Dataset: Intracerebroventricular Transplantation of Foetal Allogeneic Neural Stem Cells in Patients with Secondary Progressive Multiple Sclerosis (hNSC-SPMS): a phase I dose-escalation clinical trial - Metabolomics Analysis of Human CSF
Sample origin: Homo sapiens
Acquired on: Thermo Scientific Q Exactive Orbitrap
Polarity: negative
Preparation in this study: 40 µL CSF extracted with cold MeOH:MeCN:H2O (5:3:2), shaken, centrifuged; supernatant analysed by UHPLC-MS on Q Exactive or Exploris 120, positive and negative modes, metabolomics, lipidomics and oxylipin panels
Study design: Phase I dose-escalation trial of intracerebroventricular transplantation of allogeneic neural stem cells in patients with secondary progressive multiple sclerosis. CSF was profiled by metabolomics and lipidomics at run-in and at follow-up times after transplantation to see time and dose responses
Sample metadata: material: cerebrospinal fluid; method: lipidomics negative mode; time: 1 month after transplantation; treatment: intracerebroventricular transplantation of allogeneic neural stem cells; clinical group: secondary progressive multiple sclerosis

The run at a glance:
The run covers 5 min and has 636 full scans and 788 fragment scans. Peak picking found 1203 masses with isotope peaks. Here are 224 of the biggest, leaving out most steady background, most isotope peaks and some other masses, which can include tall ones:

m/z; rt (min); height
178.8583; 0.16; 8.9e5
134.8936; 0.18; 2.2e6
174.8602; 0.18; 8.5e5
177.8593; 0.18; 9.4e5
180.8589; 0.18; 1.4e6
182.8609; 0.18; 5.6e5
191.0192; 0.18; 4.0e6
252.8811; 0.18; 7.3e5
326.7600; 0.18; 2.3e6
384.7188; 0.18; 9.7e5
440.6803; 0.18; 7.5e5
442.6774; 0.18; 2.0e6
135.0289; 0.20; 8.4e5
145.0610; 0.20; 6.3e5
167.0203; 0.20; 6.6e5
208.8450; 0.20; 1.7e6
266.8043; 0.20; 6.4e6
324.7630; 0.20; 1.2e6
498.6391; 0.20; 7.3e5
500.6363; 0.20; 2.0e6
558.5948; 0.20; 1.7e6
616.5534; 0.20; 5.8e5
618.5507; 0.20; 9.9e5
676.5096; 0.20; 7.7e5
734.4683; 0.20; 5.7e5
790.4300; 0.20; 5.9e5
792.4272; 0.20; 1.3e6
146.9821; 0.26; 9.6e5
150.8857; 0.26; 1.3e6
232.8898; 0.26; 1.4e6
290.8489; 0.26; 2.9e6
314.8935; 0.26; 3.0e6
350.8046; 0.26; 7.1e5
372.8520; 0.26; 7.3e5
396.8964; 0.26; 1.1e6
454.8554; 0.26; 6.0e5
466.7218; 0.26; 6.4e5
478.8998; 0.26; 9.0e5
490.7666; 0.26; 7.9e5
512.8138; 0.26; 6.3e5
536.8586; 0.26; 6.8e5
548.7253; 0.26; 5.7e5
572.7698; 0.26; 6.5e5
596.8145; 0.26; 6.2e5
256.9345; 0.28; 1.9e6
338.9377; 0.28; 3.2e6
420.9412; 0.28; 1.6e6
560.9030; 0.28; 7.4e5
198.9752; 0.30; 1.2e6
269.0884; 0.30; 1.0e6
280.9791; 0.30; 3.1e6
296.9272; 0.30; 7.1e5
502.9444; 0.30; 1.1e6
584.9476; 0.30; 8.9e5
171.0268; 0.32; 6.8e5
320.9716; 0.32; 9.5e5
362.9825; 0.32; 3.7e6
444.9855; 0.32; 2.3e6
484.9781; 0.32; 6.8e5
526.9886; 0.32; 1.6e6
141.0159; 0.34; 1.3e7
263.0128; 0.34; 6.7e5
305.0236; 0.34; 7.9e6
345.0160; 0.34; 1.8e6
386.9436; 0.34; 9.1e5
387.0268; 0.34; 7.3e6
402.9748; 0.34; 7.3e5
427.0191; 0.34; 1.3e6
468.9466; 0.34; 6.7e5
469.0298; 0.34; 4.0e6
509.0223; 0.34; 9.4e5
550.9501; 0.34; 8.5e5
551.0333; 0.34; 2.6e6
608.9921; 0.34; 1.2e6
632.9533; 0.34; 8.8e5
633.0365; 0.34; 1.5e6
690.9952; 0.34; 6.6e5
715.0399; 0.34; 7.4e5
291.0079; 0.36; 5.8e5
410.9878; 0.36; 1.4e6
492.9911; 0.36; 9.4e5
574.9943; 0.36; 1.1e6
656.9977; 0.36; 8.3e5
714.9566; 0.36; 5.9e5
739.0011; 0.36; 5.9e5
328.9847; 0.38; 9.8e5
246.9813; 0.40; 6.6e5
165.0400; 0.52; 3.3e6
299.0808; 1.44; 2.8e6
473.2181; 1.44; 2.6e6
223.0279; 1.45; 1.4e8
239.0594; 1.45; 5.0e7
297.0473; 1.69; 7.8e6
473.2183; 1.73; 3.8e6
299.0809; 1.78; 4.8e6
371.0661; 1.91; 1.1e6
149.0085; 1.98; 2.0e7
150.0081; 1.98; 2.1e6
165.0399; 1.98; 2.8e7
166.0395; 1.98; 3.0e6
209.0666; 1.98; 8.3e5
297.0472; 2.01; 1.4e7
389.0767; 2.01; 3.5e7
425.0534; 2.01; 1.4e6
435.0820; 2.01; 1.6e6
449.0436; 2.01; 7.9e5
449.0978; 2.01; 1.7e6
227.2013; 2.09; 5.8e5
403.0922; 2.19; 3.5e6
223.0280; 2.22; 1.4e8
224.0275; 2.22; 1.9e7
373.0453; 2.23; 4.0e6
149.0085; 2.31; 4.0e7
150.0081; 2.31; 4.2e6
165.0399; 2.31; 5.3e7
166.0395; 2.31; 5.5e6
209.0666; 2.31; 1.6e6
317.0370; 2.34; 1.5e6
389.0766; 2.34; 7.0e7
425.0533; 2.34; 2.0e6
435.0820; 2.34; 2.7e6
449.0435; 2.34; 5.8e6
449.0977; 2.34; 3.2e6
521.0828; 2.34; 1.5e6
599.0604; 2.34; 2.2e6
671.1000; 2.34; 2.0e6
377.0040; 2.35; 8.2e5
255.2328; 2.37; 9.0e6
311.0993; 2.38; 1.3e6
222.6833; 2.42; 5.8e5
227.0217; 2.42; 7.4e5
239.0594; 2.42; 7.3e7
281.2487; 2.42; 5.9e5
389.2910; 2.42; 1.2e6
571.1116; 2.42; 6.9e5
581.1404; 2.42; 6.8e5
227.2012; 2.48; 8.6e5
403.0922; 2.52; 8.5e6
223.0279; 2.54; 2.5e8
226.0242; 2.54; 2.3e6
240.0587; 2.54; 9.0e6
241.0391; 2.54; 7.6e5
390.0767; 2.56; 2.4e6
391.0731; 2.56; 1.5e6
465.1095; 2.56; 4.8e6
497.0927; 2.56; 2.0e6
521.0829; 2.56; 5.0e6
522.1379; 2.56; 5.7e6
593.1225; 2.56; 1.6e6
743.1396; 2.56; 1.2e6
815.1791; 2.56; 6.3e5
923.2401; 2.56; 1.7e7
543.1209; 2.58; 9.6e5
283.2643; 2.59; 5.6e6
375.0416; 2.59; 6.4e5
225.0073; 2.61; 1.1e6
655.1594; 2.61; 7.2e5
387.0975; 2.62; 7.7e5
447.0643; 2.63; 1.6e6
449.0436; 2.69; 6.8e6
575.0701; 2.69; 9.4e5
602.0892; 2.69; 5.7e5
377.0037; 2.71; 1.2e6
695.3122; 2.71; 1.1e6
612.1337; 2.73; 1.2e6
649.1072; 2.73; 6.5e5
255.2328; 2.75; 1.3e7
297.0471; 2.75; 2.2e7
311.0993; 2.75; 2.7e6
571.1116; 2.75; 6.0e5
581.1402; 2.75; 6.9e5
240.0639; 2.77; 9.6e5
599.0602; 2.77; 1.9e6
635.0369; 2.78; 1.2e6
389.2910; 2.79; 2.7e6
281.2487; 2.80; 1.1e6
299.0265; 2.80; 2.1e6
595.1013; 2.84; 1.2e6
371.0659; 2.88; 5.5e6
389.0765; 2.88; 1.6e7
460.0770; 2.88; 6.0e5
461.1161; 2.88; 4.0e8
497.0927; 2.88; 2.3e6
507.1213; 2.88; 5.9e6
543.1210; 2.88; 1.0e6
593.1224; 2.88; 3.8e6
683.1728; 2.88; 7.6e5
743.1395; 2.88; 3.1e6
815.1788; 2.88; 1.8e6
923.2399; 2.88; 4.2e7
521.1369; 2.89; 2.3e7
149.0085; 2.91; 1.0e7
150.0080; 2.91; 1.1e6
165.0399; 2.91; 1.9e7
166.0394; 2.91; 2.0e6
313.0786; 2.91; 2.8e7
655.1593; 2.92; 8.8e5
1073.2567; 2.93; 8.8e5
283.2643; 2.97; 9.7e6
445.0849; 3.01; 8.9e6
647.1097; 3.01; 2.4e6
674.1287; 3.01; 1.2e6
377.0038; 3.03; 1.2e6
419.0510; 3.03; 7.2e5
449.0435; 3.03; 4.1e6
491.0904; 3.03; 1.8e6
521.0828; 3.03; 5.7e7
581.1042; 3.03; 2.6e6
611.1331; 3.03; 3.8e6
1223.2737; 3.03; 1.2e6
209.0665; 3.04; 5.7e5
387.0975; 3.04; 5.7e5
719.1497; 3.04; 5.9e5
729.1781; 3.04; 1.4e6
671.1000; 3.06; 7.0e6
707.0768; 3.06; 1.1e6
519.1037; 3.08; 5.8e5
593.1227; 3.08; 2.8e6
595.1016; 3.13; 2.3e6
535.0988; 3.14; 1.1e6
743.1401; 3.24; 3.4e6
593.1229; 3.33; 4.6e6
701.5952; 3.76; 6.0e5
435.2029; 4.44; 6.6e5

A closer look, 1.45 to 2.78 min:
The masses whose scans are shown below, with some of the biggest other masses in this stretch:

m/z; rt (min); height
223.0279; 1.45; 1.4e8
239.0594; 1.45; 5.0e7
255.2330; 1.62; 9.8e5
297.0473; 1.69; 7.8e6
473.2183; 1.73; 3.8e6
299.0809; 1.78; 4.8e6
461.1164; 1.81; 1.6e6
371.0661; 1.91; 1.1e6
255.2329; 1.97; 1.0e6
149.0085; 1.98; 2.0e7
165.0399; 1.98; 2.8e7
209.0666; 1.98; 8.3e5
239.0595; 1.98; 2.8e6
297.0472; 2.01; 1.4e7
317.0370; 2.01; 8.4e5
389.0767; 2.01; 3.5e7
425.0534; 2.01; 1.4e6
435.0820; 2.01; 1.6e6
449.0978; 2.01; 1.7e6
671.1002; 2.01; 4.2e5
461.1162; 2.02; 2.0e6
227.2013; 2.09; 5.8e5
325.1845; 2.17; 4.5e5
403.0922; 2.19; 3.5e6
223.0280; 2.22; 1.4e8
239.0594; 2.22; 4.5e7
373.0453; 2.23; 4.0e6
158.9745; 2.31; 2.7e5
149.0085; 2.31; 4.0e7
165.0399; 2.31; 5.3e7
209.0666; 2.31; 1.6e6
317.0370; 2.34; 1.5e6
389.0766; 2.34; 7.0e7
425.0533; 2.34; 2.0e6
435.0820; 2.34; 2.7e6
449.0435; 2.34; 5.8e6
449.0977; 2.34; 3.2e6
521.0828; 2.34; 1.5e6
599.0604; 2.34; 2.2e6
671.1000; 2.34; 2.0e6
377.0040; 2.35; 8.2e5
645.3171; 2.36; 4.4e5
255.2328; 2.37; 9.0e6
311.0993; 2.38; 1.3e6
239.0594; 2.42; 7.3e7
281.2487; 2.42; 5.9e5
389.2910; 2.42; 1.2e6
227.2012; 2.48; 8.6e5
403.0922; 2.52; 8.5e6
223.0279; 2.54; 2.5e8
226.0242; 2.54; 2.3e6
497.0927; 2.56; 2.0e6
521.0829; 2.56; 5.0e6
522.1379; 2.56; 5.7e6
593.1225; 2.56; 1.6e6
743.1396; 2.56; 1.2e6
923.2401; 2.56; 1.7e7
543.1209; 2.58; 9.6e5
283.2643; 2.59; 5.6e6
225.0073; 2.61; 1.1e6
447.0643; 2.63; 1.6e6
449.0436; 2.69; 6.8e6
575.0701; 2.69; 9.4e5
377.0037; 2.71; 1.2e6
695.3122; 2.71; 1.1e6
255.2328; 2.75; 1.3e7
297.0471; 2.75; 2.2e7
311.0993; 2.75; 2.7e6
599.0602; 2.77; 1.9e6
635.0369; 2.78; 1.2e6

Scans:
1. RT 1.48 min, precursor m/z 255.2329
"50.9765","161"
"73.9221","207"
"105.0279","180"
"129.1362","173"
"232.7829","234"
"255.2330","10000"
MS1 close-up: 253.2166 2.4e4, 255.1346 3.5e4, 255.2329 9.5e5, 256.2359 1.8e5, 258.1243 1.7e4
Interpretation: Ion formula probably C16H31O2-.

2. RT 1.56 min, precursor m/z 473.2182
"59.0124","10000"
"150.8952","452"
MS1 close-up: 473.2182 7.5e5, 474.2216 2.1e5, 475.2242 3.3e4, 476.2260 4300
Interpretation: Ion formula probably C26H33O8-.

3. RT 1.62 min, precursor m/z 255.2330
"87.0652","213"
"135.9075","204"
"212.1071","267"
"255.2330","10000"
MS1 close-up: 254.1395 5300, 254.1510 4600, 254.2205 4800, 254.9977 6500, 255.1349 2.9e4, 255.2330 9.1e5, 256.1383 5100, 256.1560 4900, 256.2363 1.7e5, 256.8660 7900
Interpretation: Ion formula probably C16H31O2-.

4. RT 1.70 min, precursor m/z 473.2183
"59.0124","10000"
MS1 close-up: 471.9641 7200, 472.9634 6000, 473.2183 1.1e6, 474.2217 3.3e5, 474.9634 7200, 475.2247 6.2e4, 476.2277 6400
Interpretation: Ion formula probably C26H33O8-.

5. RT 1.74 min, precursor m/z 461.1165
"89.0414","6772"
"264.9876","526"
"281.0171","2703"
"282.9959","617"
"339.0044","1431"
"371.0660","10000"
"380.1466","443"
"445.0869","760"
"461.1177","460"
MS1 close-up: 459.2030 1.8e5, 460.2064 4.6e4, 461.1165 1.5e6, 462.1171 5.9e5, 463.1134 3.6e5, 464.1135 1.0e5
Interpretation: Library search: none. Tentative formulas, best first: C25H19ClFN4O2- 0.15.

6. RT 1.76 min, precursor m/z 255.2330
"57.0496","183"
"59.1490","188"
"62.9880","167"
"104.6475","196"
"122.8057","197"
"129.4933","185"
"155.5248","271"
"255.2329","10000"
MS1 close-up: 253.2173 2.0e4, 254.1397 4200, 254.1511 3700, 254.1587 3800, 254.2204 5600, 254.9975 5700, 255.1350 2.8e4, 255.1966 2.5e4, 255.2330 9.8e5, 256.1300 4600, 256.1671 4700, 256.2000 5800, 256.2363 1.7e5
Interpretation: Ion formula probably C16H31O2-. A better scan would help confirm this.

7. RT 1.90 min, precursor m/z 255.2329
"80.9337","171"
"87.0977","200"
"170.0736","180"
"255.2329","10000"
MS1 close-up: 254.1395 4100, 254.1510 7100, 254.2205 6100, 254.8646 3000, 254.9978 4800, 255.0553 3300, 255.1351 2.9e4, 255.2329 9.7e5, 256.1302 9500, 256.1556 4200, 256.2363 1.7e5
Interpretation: The ion is C16H31O2-.

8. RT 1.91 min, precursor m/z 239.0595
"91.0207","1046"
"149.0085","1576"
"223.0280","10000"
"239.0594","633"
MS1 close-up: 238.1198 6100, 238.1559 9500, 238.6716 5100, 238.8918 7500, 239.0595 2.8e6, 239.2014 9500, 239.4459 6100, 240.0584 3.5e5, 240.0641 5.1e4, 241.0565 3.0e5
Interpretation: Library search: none. Tentative formulas, best first: C11H12ClN2O2- 0.16.

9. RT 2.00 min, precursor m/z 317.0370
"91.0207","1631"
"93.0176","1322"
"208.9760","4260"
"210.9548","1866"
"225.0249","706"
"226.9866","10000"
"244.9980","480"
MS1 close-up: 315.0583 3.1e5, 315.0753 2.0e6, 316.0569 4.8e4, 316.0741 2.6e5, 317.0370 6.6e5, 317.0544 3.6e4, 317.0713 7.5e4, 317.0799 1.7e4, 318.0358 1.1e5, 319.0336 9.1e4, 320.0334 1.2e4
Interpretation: Likely inorganic or metal-containing ion. Estimated probability 0.80.

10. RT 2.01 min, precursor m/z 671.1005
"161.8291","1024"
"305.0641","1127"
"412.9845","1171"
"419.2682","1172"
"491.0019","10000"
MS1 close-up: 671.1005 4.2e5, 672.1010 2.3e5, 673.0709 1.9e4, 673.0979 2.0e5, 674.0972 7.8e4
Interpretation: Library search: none. Tentative formulas, best first: C28H28ClO17- 0.15.

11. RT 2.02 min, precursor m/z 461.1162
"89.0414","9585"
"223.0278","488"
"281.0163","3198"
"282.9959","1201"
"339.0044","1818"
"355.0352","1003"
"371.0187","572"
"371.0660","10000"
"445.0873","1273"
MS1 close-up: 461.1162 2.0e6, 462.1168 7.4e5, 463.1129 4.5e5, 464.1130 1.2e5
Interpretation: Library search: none. Tentative formulas, best first: C25H19ClFN4O2- 0.14.

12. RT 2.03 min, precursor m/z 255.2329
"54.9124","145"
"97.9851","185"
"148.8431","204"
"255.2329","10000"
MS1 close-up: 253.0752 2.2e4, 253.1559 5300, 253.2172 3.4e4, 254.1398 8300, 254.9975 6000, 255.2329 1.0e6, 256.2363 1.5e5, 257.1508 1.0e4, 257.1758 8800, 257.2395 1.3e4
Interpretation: Ion formula probably C16H31O2-.

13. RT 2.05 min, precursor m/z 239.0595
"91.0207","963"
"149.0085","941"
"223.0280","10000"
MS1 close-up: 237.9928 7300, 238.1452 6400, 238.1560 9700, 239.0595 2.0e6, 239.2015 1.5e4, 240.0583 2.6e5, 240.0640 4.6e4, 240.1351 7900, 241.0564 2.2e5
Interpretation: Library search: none. Tentative formulas, best first: C11H12ClN2O2- 0.19.

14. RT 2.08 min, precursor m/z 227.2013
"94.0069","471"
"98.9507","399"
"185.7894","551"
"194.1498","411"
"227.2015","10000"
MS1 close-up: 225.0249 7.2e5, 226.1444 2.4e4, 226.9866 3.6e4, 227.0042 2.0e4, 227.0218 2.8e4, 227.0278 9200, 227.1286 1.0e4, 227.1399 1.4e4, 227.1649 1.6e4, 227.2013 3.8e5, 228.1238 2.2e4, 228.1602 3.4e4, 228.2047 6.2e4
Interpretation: Ion formula probably C14H27O2-.

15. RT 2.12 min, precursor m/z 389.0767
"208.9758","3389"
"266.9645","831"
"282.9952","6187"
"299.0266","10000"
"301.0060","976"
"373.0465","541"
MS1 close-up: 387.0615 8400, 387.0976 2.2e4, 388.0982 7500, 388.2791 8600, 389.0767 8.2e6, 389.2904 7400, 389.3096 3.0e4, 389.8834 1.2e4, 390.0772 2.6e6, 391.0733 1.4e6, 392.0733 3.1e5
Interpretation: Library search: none. Tentative formulas, best first: C13H17N4O8S- 0.46.

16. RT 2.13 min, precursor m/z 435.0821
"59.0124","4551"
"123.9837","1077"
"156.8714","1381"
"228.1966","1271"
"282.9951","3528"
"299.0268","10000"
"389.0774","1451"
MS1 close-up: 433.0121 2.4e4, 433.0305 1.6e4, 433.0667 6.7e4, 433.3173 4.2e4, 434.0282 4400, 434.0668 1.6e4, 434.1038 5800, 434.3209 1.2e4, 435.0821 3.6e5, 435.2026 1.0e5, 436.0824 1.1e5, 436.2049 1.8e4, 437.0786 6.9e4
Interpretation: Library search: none. Tentative formulas, best first: C14H19N4O10S- 0.09. Losses from the precursor: CH2O2 to 389.0774.

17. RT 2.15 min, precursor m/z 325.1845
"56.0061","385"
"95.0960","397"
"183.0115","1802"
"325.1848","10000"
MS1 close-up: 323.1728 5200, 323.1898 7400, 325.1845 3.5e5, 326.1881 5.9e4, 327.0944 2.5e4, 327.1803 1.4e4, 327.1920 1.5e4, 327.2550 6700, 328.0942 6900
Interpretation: Ion formula probably C18H29O3S-.

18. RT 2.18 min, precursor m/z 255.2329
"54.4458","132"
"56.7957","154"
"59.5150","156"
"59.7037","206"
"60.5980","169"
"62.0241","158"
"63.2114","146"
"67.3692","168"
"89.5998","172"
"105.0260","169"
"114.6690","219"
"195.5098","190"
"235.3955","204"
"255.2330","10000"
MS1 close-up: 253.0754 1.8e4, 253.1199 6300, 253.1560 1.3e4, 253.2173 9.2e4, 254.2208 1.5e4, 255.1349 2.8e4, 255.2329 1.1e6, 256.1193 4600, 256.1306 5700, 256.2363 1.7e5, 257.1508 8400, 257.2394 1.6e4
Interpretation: Ion formula probably C16H31O2-. A better scan would help confirm this.

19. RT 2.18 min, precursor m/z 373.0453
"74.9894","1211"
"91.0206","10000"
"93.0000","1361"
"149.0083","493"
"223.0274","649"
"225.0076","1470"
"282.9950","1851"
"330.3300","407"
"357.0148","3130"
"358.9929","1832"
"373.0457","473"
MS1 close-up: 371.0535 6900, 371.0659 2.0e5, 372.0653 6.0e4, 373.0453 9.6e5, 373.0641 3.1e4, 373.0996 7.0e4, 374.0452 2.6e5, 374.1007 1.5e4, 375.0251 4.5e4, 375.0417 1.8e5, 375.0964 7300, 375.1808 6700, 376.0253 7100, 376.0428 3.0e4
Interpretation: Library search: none. Tentative formulas, best first: C12H13N4O8S- 0.25.

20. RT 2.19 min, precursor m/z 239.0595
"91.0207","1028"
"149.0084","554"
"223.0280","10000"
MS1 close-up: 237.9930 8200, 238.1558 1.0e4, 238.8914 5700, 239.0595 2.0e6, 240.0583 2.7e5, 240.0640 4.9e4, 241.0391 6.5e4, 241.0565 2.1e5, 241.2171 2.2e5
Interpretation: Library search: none. Tentative formulas, best first: C11H12ClN2O2- 0.17.

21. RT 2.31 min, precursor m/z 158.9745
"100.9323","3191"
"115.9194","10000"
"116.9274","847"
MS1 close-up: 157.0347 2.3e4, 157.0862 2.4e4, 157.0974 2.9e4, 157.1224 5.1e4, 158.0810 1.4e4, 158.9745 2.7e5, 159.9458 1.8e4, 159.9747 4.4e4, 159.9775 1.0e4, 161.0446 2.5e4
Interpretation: Likely inorganic or metal-containing ion. Estimated probability 0.80.

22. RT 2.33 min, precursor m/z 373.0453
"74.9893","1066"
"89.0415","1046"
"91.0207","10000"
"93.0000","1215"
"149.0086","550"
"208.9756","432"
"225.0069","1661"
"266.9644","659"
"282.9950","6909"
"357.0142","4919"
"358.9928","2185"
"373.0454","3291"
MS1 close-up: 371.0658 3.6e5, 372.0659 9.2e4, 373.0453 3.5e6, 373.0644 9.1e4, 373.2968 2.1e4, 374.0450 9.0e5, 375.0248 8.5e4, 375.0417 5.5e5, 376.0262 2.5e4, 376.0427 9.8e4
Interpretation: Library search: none. Tentative formulas, best first: C12H13N4O8S- 0.13.

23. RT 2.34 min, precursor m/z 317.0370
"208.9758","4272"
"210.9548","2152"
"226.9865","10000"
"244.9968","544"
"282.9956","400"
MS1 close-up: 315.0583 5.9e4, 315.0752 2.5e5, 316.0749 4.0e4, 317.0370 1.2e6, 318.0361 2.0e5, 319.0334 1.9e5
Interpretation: Likely inorganic or metal-containing ion. Estimated probability 0.80.

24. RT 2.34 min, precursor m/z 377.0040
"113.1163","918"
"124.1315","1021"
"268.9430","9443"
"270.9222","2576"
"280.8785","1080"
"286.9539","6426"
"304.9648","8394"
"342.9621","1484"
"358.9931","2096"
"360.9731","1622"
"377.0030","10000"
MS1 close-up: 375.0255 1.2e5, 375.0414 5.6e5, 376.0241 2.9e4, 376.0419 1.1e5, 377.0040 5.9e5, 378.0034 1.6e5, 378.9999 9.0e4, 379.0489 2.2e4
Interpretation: Likely inorganic or metal-containing ion. Estimated probability 0.80.

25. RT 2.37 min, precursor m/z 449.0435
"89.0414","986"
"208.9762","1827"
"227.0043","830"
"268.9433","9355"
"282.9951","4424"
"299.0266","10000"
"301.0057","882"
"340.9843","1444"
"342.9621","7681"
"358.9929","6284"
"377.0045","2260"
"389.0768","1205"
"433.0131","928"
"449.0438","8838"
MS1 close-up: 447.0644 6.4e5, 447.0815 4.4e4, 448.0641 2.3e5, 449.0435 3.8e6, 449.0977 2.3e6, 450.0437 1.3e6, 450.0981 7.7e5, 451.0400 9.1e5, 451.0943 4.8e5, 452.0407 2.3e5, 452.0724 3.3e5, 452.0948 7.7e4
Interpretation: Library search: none. Tentative formulas, best first: C14H17N4O9S2- 0.11.

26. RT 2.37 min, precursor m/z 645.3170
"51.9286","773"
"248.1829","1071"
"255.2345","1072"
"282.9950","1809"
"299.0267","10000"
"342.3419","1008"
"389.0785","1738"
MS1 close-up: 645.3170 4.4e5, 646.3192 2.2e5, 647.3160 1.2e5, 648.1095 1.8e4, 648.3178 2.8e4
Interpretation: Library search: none. Tentative formulas, best first: C28H55O12P2- 0.48.

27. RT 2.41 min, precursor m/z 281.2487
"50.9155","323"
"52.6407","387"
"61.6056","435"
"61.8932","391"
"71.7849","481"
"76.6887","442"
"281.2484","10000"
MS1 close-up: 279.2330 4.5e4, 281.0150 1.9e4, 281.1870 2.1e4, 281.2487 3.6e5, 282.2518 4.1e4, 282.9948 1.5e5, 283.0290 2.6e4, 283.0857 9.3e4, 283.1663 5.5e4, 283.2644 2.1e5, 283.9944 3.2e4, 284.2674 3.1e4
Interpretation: Ion formula probably C18H33O2-. A better scan would help confirm this.

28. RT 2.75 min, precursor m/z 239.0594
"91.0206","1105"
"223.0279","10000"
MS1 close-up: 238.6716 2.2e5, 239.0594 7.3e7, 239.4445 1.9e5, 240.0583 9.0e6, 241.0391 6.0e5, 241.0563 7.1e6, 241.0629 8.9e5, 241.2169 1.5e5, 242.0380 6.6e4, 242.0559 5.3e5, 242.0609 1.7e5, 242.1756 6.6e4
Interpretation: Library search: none. Tentative formulas, best first: C11H12ClN2O2- 0.82. The first would be C11H13ClN2O2 as [M-H]-.

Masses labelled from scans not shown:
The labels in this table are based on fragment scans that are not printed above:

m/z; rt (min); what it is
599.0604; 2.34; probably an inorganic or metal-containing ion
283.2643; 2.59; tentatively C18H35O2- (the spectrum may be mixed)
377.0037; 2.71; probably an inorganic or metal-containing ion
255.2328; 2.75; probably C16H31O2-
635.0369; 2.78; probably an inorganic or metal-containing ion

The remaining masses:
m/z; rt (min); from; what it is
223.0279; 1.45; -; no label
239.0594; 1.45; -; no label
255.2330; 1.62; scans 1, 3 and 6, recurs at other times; tentatively C16H31O2- (perhaps background, or a peak's tail)
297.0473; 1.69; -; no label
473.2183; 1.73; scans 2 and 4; tentatively C26H33O8-
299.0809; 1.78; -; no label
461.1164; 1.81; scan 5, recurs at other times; no label (perhaps background, or a peak's tail)
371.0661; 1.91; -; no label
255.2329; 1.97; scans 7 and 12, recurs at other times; probably C16H31O2- (perhaps background, or a peak's tail)
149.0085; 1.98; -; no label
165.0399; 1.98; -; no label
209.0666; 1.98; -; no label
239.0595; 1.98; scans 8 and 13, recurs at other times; no label (perhaps background, or a peak's tail)
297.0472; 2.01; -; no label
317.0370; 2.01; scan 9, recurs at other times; probably an inorganic or metal-containing ion (perhaps background, or a peak's tail)
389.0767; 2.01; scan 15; no label
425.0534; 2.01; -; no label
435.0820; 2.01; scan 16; no label
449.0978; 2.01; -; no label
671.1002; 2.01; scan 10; no label
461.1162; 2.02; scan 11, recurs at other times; no label (perhaps background, or a peak's tail)
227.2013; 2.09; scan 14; tentatively C14H27O2-
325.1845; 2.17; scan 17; tentatively C18H29O3S-
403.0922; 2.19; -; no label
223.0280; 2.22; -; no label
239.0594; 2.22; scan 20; no label
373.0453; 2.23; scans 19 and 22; no label
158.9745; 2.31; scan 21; probably an inorganic or metal-containing ion
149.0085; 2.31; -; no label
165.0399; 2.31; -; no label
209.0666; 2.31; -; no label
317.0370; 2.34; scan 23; probably an inorganic or metal-containing ion
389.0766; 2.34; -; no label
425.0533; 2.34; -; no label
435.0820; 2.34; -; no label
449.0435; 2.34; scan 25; no label
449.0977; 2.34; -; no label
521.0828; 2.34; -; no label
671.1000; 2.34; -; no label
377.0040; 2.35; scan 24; probably an inorganic or metal-containing ion
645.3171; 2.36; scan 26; no label
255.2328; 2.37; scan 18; tentatively C16H31O2-
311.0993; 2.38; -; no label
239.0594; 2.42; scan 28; no label
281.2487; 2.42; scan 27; tentatively C18H33O2-
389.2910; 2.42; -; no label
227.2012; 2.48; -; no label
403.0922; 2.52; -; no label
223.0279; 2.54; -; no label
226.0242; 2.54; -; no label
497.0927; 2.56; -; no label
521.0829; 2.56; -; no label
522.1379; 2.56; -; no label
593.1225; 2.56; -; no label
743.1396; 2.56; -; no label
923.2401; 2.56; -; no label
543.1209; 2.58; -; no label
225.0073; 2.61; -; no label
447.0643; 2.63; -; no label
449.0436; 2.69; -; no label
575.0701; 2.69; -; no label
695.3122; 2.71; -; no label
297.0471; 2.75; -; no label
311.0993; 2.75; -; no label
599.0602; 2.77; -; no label